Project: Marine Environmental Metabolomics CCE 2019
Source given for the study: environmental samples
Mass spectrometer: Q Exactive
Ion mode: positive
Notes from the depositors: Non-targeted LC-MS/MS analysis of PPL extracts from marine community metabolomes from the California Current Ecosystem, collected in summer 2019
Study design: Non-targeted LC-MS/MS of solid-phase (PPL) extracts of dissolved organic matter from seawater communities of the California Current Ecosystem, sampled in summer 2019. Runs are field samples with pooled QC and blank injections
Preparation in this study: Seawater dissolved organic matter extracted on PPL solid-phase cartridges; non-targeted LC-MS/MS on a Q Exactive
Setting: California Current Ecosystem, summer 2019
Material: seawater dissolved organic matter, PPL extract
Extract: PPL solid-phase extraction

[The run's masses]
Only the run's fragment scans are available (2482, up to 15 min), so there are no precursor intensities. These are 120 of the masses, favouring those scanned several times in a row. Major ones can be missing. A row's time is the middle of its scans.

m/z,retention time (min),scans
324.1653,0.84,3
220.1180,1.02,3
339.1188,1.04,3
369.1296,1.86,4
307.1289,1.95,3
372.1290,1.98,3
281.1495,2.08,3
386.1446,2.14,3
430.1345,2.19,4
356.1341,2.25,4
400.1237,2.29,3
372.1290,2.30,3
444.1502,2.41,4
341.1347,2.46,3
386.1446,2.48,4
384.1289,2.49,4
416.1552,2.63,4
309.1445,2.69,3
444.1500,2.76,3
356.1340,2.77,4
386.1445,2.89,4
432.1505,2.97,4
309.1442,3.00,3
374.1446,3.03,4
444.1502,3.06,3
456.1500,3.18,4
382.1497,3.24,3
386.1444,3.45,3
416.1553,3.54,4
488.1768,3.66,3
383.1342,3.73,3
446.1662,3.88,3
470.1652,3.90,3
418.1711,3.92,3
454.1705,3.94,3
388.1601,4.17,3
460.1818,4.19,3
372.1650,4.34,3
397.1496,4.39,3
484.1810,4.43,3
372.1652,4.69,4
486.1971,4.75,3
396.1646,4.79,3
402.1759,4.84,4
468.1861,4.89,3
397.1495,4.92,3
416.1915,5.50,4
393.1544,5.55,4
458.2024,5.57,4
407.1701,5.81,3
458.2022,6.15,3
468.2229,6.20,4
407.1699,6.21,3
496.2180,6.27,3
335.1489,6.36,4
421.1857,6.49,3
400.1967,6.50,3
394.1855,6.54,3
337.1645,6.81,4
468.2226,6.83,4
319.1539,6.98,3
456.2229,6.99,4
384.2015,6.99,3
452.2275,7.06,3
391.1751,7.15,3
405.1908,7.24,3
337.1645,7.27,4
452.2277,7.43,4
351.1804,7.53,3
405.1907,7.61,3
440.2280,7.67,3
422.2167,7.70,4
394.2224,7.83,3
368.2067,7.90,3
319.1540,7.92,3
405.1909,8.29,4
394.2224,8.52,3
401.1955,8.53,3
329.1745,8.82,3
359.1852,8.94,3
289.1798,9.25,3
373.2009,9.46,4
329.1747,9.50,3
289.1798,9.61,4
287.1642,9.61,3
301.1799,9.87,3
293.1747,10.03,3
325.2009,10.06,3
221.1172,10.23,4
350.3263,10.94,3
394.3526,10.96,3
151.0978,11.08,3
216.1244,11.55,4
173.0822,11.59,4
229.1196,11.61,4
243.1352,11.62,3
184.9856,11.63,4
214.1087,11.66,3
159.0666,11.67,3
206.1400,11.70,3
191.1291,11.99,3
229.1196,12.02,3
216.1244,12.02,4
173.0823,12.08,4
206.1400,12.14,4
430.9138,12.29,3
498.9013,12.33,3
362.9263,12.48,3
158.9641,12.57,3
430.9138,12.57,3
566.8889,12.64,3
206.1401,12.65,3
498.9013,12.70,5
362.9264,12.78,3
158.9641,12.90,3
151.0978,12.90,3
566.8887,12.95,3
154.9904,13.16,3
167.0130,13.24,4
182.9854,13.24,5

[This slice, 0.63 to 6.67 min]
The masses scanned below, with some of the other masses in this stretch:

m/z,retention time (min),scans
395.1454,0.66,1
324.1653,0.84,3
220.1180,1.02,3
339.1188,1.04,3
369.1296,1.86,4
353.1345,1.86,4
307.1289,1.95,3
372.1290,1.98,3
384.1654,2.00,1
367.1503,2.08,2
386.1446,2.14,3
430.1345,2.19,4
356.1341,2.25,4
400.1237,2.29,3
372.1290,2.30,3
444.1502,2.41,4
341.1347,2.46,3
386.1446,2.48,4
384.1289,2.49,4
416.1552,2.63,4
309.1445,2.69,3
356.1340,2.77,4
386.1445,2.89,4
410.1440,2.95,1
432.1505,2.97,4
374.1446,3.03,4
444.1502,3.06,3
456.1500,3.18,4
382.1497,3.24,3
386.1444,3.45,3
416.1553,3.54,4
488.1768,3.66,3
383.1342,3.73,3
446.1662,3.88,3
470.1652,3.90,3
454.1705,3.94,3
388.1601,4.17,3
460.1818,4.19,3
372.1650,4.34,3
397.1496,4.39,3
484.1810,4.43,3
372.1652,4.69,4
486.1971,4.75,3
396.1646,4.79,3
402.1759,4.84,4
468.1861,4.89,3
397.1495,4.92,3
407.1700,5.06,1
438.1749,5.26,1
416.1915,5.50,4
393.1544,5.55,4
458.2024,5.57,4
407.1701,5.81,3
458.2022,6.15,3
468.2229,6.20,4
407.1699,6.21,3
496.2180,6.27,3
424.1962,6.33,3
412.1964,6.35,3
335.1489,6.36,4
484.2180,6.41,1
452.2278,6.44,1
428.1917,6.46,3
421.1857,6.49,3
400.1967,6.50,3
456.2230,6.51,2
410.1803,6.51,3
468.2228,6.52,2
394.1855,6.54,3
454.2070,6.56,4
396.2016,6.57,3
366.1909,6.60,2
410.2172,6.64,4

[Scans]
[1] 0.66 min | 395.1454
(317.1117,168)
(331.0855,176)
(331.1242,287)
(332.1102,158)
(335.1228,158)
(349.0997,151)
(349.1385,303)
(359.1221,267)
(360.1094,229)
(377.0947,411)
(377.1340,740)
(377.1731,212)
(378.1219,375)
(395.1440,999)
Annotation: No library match. No confident formula. Precursor loses H2O + NH3 to 360.1094.

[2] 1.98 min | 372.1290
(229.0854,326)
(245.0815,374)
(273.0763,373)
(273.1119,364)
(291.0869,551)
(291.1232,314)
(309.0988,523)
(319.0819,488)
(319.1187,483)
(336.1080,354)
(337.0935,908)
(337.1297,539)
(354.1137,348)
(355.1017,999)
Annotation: Composition C16H22NO9+; not identified further. Confidence 1.00.
Peaks:
245.0815 = C14H13O4+
273.0763 = C15H13O5+
291.0869 = C15H15O6+
309.0988 = C15H17O7+ loss of CH5NO2
319.0819 = C16H15O7+ loss of 2 H2O + NH3
336.1080 = C16H18NO7+ loss of 2 H2O
337.0935 = C16H17O8+ loss of H2O + NH3

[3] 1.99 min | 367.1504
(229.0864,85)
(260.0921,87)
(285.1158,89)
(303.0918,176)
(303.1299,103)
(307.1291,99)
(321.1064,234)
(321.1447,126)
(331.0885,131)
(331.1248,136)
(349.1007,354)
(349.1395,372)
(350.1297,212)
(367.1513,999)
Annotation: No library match. No confident formula.

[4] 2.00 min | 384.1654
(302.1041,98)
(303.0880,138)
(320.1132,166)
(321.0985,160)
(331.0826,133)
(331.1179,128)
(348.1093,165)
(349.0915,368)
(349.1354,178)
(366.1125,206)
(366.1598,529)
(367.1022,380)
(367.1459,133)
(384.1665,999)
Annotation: Composition C18H26NO8+; not identified further. A better scan would help confirm this.

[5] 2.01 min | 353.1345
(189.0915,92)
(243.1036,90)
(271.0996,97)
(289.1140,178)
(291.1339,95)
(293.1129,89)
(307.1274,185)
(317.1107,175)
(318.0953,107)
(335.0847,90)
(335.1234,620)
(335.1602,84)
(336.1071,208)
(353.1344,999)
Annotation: Composition C16H21N2O7+; not identified further. A better scan would help confirm this.

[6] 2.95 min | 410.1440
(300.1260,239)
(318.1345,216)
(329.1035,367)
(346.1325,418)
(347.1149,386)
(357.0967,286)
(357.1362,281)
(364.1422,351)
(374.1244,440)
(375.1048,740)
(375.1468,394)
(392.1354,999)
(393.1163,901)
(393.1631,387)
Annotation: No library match. No confident formula. Precursor loses H2O to 392.1354, 2 H2O to 374.1244.

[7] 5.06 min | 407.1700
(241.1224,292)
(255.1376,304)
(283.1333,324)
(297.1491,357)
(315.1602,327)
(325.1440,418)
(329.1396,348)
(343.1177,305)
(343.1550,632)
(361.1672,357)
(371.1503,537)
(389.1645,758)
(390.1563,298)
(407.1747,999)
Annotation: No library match. No confident formula. Precursor loses 2 H2O to 371.1503, CH2O2 + H2O to 343.1550.

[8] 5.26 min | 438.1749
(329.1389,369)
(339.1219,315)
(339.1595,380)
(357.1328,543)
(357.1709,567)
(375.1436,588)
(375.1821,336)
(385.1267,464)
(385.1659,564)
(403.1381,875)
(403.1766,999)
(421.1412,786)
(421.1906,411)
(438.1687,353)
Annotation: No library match. No confident formula.

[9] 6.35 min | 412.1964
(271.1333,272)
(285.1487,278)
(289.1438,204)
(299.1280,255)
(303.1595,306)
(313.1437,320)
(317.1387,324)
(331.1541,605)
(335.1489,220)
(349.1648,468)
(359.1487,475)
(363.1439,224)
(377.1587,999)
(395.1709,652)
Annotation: Likely formula C20H26O8 ([M+NH4]+, ion C20H30NO8+). Confidence 0.98.
Peaks:
271.1333 = C17H19O3+
285.1487 = C18H21O3+
289.1438 = C17H21O4+
299.1280 = C18H19O4+
303.1595 = C18H23O4+
313.1437 = C19H21O4+
317.1387 = C18H21O5+
331.1541 = C19H23O5+
349.1648 = C19H25O6+ loss of CH5NO2
395.1709 = C20H27O8+ loss of NH3

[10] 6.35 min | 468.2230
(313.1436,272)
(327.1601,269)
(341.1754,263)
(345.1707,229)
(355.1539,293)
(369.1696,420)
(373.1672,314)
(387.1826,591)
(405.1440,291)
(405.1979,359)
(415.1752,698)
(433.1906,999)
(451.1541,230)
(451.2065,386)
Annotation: Likely formula C23H30O9 ([M+NH4]+, ion C23H34NO9+).

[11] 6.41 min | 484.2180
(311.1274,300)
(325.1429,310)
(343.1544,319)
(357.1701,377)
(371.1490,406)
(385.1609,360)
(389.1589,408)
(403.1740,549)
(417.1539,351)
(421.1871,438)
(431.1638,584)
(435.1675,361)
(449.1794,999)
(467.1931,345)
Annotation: Composition C23H34NO10+; not identified further. A better scan would help confirm this.

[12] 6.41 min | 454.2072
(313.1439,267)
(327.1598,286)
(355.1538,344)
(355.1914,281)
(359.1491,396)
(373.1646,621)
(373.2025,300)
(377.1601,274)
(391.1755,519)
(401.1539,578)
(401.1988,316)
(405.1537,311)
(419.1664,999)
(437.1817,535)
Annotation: Likely formula C22H28O9 ([M+NH4]+, ion C22H32NO9+).

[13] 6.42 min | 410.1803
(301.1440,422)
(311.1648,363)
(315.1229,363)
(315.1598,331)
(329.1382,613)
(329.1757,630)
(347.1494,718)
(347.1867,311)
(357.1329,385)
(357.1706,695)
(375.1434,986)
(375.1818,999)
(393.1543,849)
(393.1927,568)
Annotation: Likely formula C20H24O8 ([M+NH4]+, ion C20H28NO8+).

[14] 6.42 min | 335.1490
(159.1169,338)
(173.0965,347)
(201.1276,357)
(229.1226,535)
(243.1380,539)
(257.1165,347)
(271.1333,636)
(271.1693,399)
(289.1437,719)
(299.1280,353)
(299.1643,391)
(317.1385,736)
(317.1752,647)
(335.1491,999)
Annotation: Likely formula C18H22O6 ([M+H]+, ion C18H23O6+). Confidence 0.74.
Peaks:
159.1169 = C12H15+
201.1276 = C14H17O+
229.1226 = C15H17O2+
243.1380 = C16H19O2+ loss of C2H4O4
271.1333 = C17H19O3+ loss of CH2O2 + H2O
289.1437 = C17H21O4+ loss of CH2O2
299.1280 = C18H19O4+ loss of 2 H2O
317.1385 = C18H21O5+ loss of H2O
335.1491 = precursor

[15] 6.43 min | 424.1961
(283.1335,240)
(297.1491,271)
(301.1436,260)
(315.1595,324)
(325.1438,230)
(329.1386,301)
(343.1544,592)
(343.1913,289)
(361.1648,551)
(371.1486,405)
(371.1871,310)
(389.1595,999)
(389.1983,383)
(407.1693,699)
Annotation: Likely formula C21H26O8 ([M+NH4]+, ion C21H30NO8+). Confidence 0.95.
Peaks:
283.1335 = C18H19O3+
297.1491 = C19H21O3+
301.1436 = C18H21O4+
315.1595 = C19H23O4+
325.1438 = C20H21O4+
329.1386 = C19H21O5+
343.1544 = C20H23O5+
361.1648 = C20H25O6+ loss of CH5NO2

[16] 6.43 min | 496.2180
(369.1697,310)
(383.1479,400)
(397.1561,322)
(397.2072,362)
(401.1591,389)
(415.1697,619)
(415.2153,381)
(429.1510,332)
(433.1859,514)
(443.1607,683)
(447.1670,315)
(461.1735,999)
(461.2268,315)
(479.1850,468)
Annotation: Ion formula probably C24H34NO10+.

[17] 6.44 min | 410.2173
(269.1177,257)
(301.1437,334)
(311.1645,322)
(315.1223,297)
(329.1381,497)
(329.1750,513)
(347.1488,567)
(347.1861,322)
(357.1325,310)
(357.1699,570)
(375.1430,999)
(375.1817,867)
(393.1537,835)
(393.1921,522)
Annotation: Likely formula C21H28O7 ([M+NH4]+, ion C21H32NO7+).

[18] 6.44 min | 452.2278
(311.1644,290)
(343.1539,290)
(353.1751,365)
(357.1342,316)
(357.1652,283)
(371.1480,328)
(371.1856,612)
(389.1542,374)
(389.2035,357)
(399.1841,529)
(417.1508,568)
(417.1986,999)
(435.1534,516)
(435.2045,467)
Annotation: Composition C23H34NO8+; not identified further. Another ion of the same compound would help confirm this.

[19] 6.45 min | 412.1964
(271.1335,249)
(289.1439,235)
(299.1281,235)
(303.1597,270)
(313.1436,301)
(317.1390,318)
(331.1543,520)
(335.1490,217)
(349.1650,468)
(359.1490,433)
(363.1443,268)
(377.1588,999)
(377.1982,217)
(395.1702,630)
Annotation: Likely formula C20H26O8 ([M+NH4]+, ion C20H30NO8+). Confidence 0.98.
Peaks:
271.1335 = C17H19O3+
289.1439 = C17H21O4+
299.1281 = C18H19O4+
303.1597 = C18H23O4+
313.1436 = C19H21O4+
317.1390 = C18H21O5+
331.1543 = C19H23O5+
335.1490 = C18H23O6+ loss of C2H7NO2
349.1650 = C19H25O6+ loss of CH5NO2
359.1490 = C20H23O6+ loss of 2 H2O + NH3
363.1443 = C19H23O7+
395.1702 = C20H27O8+ loss of NH3

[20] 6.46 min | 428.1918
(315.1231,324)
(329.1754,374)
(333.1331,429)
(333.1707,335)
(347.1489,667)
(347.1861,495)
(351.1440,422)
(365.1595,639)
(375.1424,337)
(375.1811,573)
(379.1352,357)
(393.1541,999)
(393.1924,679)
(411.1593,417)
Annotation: Likely formula C20H26O9 ([M+NH4]+, ion C20H30NO9+).

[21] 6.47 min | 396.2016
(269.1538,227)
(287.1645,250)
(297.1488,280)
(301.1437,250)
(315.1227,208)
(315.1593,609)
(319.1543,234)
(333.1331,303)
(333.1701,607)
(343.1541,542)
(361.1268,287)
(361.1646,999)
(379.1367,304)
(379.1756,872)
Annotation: Likely formula C20H26O7 ([M+NH4]+, ion C20H30NO7+). Confidence 0.98.
Peaks:
269.1538 = C18H21O2+
287.1645 = C18H23O3+
297.1488 = C19H21O3+
301.1437 = C18H21O4+
315.1593 = C19H23O4+
319.1543 = C18H23O5+ loss of C2H7NO2
333.1701 = C19H25O5+ loss of CH5NO2
343.1541 = C20H23O5+ loss of 2 H2O + NH3
379.1756 = C20H27O7+ loss of NH3

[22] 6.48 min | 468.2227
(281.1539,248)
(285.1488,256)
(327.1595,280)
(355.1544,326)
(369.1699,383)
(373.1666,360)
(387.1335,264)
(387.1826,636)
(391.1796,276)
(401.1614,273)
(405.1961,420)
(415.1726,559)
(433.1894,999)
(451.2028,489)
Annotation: Likely formula C23H30O9 ([M+NH4]+, ion C23H34NO9+).

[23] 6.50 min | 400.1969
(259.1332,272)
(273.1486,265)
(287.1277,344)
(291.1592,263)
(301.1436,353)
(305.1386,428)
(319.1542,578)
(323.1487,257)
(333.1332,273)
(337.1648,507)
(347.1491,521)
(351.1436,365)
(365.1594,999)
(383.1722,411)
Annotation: Likely formula C19H26O8 ([M+NH4]+, ion C19H30NO8+). A better scan would help confirm this. Confidence 0.81.
Peaks:
259.1332 = C16H19O3+
273.1486 = C17H21O3+
291.1592 = C17H23O4+
301.1436 = C18H21O4+
305.1386 = C17H21O5+
319.1542 = C18H23O5+
337.1648 = C18H25O6+ loss of CH5NO2
347.1491 = C19H23O6+ loss of 2 H2O + NH3
383.1722 = C19H27O8+ loss of NH3

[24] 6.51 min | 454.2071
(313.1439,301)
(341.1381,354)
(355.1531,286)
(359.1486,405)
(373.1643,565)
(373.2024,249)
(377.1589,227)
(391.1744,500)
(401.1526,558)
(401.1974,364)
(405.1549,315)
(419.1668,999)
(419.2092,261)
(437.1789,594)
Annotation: Composition C22H32NO9+; not identified further. A better scan would help confirm this.

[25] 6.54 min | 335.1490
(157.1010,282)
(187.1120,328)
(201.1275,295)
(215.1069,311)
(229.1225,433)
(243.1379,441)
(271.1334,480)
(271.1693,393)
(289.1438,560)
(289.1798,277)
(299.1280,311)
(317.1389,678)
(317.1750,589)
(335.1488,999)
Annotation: Likely formula C18H22O6 ([M+H]+, ion C18H23O6+). Confidence 0.74.
Peaks:
157.1010 = C12H13+
187.1120 = C13H15O+
201.1275 = C14H17O+
215.1069 = C14H15O2+
229.1225 = C15H17O2+
271.1334 = C17H19O3+ loss of CH2O2 + H2O
289.1438 = C17H21O4+ loss of CH2O2
299.1280 = C18H19O4+ loss of 2 H2O
317.1389 = C18H21O5+ loss of H2O
335.1488 = precursor

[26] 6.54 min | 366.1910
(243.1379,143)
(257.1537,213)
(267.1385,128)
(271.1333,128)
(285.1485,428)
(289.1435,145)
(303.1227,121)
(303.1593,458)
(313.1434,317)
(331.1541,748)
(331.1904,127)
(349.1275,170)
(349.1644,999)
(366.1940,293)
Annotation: Likely formula C19H24O6 ([M+NH4]+, ion C19H28NO6+). Confidence 0.99.
Peaks:
243.1379 = C16H19O2+
257.1537 = C17H21O2+
267.1385 = C18H19O2+
271.1333 = C17H19O3+
289.1435 = C17H21O4+ loss of C2H7NO2
303.1227 = C17H19O5+
303.1593 = C18H23O4+ loss of CH5NO2
331.1541 = C19H23O5+ loss of H2O + NH3
366.1940 = precursor

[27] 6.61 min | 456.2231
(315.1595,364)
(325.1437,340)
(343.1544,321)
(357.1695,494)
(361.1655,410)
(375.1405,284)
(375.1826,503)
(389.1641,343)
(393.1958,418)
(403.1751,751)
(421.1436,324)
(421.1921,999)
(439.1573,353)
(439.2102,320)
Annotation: Composition C22H34NO9+; not identified further. A better scan would help confirm this.

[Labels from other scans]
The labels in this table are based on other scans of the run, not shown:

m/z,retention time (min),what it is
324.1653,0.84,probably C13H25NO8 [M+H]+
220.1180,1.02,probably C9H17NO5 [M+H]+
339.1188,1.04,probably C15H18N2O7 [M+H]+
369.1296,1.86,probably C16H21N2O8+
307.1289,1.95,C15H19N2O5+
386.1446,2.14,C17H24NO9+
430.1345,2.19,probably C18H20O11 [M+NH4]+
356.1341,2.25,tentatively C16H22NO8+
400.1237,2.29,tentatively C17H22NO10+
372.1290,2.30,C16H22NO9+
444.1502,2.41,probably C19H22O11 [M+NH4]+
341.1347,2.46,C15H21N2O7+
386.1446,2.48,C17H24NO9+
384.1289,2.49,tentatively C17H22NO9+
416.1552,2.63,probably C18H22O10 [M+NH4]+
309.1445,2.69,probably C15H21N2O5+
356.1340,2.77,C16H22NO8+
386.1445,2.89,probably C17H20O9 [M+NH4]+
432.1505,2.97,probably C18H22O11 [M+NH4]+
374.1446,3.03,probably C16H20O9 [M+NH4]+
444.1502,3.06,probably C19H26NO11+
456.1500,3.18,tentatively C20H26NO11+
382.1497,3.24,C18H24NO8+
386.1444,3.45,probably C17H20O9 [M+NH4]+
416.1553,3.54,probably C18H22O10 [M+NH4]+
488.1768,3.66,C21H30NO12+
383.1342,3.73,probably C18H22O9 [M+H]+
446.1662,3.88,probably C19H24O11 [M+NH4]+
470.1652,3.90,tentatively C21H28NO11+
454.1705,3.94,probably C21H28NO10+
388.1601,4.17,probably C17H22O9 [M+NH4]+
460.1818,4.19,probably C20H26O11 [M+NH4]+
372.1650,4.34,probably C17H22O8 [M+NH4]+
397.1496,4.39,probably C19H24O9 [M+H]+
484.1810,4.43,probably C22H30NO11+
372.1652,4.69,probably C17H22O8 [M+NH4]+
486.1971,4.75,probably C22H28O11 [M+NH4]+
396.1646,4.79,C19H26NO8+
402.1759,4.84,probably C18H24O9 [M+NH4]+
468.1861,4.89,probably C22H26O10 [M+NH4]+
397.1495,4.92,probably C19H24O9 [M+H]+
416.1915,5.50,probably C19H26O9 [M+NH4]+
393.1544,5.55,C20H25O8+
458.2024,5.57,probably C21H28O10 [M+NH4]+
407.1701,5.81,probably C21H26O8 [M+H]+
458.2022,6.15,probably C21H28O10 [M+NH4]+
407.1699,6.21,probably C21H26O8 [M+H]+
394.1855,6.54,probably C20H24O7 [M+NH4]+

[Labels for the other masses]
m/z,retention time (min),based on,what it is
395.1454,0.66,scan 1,unknown
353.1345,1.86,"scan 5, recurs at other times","probably C16H21N2O7+ (perhaps background, or a peak's tail)"
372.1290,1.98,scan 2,C16H22NO9+
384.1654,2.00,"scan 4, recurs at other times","probably C18H26NO8+ (perhaps background, or a peak's tail)"
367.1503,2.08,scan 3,unknown
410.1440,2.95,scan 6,unknown
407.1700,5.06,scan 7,unknown
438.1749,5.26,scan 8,unknown
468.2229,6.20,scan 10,probably C23H30O9 [M+NH4]+
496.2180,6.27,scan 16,tentatively C24H34NO10+
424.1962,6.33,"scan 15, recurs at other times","probably C21H26O8 [M+NH4]+ (perhaps background, or a peak's tail)"
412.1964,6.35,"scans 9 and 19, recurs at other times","probably C20H26O8 [M+NH4]+ (perhaps background, or a peak's tail)"
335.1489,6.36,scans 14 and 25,probably C18H22O6 [M+H]+
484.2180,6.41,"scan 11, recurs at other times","probably C23H34NO10+ (perhaps background, or a peak's tail)"
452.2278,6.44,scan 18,probably C23H34NO8+
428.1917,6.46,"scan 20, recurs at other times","probably C20H26O9 [M+NH4]+ (perhaps background, or a peak's tail)"
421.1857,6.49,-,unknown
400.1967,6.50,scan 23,probably C19H26O8 [M+NH4]+
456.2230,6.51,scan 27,probably C22H34NO9+
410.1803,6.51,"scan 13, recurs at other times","probably C20H24O8 [M+NH4]+ (perhaps background, or a peak's tail)"
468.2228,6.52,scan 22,probably C23H30O9 [M+NH4]+
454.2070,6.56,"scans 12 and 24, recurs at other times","probably C22H28O9 [M+NH4]+ (perhaps background, or a peak's tail)"
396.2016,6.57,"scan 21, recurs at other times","probably C20H26O7 [M+NH4]+ (perhaps background, or a peak's tail)"
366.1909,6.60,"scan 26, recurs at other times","probably C19H24O6 [M+NH4]+ (perhaps background, or a peak's tail)"
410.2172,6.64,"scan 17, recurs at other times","probably C21H28O7 [M+NH4]+ (perhaps background, or a peak's tail)"